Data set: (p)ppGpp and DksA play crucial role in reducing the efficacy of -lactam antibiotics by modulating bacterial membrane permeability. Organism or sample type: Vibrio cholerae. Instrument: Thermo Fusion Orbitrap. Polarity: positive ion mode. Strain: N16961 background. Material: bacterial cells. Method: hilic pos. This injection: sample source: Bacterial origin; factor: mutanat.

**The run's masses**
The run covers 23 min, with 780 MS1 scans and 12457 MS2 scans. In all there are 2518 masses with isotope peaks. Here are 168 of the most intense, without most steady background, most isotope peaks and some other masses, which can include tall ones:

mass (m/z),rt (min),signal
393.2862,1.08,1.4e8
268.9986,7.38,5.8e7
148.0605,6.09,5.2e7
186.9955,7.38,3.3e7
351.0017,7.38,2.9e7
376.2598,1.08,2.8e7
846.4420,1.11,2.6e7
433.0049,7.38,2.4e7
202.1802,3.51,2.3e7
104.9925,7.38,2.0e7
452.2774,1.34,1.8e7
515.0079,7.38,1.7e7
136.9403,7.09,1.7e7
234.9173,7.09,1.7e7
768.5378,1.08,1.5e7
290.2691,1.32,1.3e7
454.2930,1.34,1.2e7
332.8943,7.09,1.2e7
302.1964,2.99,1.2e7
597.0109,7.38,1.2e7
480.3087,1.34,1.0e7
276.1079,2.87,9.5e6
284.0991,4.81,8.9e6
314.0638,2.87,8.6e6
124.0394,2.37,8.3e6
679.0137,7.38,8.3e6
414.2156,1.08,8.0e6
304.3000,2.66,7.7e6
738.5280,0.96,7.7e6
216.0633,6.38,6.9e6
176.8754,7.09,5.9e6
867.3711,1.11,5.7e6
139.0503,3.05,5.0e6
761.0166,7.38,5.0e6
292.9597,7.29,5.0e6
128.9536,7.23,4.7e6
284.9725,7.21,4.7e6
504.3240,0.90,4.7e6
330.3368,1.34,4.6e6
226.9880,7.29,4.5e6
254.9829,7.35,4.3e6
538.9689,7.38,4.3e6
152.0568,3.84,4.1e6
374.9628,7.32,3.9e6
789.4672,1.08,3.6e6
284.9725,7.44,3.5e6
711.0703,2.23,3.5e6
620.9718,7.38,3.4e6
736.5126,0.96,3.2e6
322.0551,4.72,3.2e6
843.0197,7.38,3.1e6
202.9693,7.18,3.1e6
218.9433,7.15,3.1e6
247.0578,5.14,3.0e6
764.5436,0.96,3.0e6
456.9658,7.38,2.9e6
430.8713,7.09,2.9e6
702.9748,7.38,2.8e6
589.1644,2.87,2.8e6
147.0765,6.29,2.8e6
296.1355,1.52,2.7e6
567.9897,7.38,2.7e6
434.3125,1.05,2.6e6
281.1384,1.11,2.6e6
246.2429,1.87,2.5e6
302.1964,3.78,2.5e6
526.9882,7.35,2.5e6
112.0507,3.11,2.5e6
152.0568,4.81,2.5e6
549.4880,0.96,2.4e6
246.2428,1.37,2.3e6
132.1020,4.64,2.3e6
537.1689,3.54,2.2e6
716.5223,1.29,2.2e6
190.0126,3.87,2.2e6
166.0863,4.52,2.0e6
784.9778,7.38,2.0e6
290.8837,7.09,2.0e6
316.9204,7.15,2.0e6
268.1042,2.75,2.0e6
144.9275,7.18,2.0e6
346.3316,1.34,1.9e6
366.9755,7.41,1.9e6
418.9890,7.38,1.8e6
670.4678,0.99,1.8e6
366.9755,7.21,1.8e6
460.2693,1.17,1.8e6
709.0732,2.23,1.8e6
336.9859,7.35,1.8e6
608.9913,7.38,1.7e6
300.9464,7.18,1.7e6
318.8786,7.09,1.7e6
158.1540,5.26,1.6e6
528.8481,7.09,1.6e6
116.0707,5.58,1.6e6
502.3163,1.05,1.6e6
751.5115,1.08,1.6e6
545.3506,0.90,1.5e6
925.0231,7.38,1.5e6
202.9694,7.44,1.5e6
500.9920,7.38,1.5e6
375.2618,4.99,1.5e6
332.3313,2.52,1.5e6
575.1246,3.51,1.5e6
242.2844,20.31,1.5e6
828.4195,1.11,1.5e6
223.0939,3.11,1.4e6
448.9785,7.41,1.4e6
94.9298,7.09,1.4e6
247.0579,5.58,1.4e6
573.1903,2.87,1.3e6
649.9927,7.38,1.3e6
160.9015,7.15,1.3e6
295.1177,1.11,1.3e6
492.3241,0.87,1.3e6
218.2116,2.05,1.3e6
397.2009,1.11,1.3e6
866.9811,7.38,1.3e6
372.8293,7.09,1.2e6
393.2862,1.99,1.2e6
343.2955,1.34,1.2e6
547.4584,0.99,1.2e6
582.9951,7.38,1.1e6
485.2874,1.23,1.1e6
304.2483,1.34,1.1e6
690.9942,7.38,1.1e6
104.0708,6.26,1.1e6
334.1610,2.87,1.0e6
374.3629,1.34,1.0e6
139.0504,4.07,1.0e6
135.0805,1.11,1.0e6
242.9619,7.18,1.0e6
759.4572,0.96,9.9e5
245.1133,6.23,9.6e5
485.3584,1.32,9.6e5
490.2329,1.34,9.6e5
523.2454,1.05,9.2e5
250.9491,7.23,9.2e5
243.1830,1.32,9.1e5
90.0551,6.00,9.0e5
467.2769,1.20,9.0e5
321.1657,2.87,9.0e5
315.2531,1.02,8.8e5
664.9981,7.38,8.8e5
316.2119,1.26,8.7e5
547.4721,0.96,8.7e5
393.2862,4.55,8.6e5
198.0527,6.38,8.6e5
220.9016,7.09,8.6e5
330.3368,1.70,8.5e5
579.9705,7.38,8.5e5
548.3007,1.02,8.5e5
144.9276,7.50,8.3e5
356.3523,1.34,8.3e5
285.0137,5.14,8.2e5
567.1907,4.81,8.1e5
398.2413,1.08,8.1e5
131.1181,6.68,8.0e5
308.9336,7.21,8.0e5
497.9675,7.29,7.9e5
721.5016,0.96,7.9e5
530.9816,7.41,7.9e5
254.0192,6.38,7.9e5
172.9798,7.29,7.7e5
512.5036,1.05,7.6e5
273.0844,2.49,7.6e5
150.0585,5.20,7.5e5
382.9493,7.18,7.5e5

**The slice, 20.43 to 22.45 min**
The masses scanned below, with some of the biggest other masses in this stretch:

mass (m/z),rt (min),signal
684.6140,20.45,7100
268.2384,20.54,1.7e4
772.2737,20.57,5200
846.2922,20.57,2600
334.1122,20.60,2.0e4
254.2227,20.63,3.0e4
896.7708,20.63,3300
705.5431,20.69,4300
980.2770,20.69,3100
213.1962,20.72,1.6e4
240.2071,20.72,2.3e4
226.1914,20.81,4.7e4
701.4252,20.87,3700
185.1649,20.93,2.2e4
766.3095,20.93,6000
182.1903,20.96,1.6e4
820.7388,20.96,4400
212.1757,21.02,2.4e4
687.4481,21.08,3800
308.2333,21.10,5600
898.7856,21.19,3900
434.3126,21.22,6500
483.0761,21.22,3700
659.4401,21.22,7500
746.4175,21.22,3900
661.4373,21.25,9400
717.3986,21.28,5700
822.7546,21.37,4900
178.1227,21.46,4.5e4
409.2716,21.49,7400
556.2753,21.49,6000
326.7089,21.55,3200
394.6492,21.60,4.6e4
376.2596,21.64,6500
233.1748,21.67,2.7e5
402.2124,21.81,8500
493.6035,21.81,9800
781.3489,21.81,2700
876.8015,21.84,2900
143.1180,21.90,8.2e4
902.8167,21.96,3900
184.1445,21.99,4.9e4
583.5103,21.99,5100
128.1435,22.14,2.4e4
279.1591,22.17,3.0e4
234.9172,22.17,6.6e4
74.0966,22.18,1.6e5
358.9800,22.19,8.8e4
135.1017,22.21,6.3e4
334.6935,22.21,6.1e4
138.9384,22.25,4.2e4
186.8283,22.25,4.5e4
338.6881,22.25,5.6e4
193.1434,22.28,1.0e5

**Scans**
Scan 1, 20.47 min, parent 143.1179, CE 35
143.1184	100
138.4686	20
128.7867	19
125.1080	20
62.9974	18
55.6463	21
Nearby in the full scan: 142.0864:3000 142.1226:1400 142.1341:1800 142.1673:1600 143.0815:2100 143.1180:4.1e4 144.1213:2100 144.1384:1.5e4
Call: Composition C7H15N2O+; not identified further. A better scan would help confirm this.

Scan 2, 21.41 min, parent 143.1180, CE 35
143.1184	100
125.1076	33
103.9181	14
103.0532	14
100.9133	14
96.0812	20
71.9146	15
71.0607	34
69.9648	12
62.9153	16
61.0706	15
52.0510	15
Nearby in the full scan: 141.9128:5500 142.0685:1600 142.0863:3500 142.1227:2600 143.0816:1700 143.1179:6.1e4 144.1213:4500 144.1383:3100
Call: Composition C7H15N2O+; not identified further.

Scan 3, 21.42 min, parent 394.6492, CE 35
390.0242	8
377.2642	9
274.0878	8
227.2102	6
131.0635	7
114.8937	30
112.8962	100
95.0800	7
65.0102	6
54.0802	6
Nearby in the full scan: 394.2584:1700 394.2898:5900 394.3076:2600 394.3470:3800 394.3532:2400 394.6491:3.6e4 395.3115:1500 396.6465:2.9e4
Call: Reads as inorganic or metal-containing ion. A better scan would help confirm this.

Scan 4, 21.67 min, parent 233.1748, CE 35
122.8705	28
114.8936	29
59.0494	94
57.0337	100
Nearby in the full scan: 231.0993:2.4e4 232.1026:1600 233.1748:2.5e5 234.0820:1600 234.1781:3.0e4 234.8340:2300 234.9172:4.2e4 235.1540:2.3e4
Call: Composition C12H25O4+; not identified further.
Candidates for C12H26O5 [M+H-H2O]+, with the chance of each:
- Tetrapropylene glycol, CC(O)COC(C)COC(C)COC(C)CO 0.22
- none of these 0.78
Assigned peaks:
- 57.0337 = C3H5O+
- 59.0494 = C3H7O+

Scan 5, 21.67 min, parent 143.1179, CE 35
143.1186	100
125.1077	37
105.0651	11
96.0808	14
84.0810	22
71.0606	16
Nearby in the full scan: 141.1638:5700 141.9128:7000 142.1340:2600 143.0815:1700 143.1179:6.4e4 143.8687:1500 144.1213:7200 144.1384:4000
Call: Ion C7H15N2O+, likely [M+H]+ of C7H14N2O; structure open.
Candidates for C7H14N2O [M+H]+, with the chance of each:
- 1,4-diazabicyclo[2.2.2]octan-2-ylmethanol, OCC1CN2CCN1CC2 0.09
- [O-][N+]12CCCN(CCC1)C2 (in silico) 0.06
- N-(4-methyl-3,4,5,6-tetrahydro-2H-azepin-7-yl)hydroxylamine, CC1CCN=C(NO)CC1 0.04
- none of these 0.81
Assigned peaks:
- 71.0606 = C3H7N2+ (C4H8O lost)
- 84.0810 = C5H10N+ (C2H5NO lost)
- 96.0808 = C6H10N+ (CH5NO lost)
- 125.1077 = C7H13N2+ (H2O lost)
- 143.1186 = precursor

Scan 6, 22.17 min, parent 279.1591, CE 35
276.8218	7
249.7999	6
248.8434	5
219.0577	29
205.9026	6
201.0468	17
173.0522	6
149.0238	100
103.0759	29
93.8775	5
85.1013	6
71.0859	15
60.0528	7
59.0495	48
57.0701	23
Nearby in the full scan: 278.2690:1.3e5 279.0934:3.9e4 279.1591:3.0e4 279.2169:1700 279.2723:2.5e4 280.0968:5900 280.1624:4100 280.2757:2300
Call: Ion C16H23O4+, likely [M+H]+ of C16H22O4; structure open. Class: Benzene and substituted derivatives. The spectrum may be mixed.
Candidates for C16H22O4 [M+H]+, with the chance of each:
- Dibutyl phthalate, CCCCOC(=O)c1ccccc1C(=O)OCCCC 0.15
- Octyl hydrogen phthalate, CCCCCCCCOC(=O)c1ccccc1C(=O)O 0.06
- Diisobutyl phthalate, CC(C)COC(=O)c1ccccc1C(=O)OCC(C)C 0.04
- none of these 0.75
Assigned peaks:
- 57.0701 = C4H9+
- 59.0495 = C3H7O+
- 71.0859 = C5H11+
- 85.1013 = C6H13+
- 103.0759 = C5H11O2+
- 149.0238 = C8H5O3+

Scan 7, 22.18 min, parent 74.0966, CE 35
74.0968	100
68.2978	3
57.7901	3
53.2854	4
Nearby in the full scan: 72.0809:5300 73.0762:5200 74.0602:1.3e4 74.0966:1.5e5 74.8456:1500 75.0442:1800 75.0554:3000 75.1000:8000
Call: Composition C4H12N+; not identified further. A better scan would help confirm this.

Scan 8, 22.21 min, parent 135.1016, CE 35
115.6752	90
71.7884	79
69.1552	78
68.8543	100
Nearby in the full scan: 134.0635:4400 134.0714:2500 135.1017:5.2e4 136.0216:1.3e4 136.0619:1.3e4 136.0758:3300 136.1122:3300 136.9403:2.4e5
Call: Ion formula probably C6H15O3+. A better scan would help confirm this. Some main peaks are unassigned, so the spectrum may be mixed.

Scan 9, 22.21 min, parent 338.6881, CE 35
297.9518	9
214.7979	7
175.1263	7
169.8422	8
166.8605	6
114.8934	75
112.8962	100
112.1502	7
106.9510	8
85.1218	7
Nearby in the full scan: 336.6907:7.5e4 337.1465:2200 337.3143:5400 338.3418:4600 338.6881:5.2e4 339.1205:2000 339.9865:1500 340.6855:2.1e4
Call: Reads as inorganic or metal-containing ion.

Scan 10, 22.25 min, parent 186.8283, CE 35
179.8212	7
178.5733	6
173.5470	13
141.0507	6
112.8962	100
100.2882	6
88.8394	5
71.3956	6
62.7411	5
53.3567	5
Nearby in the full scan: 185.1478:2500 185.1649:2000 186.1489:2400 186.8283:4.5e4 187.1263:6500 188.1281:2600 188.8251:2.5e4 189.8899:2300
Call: Reads as inorganic or metal-containing ion. A better scan would help confirm this.

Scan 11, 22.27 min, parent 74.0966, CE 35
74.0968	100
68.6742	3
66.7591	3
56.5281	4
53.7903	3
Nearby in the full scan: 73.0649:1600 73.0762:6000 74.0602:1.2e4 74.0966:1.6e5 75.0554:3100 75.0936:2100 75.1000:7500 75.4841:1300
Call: Ion formula probably C4H12N+. A better scan would help confirm this.

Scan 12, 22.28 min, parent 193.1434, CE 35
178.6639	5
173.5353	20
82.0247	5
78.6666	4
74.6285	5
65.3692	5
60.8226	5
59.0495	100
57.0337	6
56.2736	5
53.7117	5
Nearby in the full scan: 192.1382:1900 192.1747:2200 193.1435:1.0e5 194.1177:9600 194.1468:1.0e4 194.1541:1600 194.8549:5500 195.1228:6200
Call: Ion C9H21O4+, likely [M+H]+ of C9H20O4; structure open.
Assigned peaks:
- 57.0337 = C3H5O+
- 59.0495 = C3H7O+

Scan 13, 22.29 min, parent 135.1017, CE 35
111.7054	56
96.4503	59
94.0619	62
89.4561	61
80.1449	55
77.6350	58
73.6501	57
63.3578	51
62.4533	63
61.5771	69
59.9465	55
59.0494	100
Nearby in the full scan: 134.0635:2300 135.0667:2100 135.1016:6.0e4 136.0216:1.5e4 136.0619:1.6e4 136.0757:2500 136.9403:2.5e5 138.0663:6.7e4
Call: Ion C6H15O3+, likely [M+H]+ of C6H14O3; structure open. Some main peaks are unassigned, so the spectrum may be mixed.

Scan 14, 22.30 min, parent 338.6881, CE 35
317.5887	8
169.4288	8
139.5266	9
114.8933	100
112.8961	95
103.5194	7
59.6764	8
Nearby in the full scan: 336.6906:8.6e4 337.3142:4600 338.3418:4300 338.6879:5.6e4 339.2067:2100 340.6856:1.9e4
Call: Reads as inorganic or metal-containing ion. A better scan would help confirm this.

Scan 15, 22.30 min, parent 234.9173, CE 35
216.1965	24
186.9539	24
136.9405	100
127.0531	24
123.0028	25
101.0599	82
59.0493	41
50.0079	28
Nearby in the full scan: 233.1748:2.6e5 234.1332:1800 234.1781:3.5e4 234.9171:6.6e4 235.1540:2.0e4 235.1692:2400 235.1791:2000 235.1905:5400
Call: Losses from the precursor: H3PO4 to 136.9405. Formula: undetermined. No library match.

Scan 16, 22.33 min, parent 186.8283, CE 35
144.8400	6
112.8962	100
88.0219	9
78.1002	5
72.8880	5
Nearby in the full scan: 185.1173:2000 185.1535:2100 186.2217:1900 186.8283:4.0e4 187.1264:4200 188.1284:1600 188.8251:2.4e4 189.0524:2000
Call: Reads as inorganic or metal-containing ion.

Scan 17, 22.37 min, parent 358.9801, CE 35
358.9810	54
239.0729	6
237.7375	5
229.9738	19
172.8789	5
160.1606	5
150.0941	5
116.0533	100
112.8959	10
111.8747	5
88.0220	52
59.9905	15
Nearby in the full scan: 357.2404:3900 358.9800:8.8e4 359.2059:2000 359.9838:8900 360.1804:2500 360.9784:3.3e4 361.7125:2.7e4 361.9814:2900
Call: Probably not a sample metabolite as such: aluminium adduct ion, AlC15H8O7S+.

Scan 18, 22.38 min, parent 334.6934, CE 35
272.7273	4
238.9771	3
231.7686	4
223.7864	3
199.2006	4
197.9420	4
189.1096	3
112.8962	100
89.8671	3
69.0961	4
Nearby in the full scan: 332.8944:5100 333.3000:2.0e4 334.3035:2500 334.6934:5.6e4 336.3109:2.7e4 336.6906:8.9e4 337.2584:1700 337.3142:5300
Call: Reads as inorganic or metal-containing ion.

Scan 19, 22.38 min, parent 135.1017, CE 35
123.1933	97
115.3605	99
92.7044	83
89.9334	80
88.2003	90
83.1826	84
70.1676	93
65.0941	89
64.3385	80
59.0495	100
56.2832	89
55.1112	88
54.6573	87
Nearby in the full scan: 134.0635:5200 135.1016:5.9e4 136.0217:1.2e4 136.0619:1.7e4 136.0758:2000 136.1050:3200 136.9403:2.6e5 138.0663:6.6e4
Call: Ion C6H15O3+, likely [M+H]+ of C6H14O3; structure open. Some main peaks are unassigned, so the spectrum may be mixed.

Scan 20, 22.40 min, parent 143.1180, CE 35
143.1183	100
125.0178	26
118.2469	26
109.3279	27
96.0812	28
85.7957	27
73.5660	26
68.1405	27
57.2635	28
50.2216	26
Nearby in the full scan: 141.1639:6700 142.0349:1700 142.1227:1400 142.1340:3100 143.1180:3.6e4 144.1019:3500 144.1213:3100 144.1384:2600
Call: Composition C7H15N2O+; not identified further. A better scan would help confirm this. Some main peaks are unassigned, so the spectrum may be mixed.

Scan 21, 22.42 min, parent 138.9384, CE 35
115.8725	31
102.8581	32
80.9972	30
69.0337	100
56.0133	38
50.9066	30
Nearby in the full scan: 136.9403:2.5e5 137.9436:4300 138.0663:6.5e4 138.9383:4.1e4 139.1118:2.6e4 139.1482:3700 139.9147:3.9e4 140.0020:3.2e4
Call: Ion formula probably C4HClNaS+. A better scan would help confirm this. Some main peaks are unassigned, so the spectrum may be mixed. The spectrum may be mixed.

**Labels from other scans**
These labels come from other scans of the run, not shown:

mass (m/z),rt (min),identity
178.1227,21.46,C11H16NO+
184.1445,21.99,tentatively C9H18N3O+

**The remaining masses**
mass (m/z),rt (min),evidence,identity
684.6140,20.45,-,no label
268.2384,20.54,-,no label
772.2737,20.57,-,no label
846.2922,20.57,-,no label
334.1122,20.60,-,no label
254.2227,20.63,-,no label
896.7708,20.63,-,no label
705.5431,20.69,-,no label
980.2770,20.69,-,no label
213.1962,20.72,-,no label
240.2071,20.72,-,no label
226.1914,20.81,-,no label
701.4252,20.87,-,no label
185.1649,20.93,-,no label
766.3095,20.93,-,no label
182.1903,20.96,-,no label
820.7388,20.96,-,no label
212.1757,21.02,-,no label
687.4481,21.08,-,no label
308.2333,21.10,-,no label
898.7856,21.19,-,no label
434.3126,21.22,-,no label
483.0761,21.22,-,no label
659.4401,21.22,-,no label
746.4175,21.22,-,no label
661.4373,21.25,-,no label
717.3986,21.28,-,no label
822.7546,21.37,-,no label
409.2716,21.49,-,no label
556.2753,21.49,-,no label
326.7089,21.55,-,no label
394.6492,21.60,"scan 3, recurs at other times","probably an inorganic or metal-containing ion (perhaps background, or a peak's tail)"
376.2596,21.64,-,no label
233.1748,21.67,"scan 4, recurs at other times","C12H25O4+ (perhaps background, or a peak's tail)"
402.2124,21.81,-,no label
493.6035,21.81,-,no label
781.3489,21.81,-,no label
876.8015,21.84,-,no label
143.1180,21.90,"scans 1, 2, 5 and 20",probably C7H14N2O [M+H]+
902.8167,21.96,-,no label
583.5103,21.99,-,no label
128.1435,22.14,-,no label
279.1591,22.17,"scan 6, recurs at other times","probably C16H22O4 [M+H]+ (the spectrum may be mixed) (perhaps background, or a peak's tail)"
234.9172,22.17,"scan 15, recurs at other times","no label (perhaps background, or a peak's tail)"
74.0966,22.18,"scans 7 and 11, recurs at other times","probably C4H12N+ (perhaps background, or a peak's tail)"
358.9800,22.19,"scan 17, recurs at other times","probably an aluminium adduct ion (perhaps background, or a peak's tail)"
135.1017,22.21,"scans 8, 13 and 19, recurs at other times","probably C6H14O3 [M+H]+ (the spectrum may be mixed) (perhaps background, or a peak's tail)"
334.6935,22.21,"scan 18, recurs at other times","probably an inorganic or metal-containing ion (perhaps background, or a peak's tail)"
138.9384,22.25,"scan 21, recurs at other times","tentatively C4HClNaS+ (the spectrum may be mixed) (perhaps background, or a peak's tail)"
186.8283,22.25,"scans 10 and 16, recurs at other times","probably an inorganic or metal-containing ion (perhaps background, or a peak's tail)"
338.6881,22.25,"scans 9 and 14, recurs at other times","probably an inorganic or metal-containing ion (perhaps background, or a peak's tail)"
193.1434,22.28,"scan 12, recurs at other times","probably C9H20O4 [M+H]+ (perhaps background, or a peak's tail)"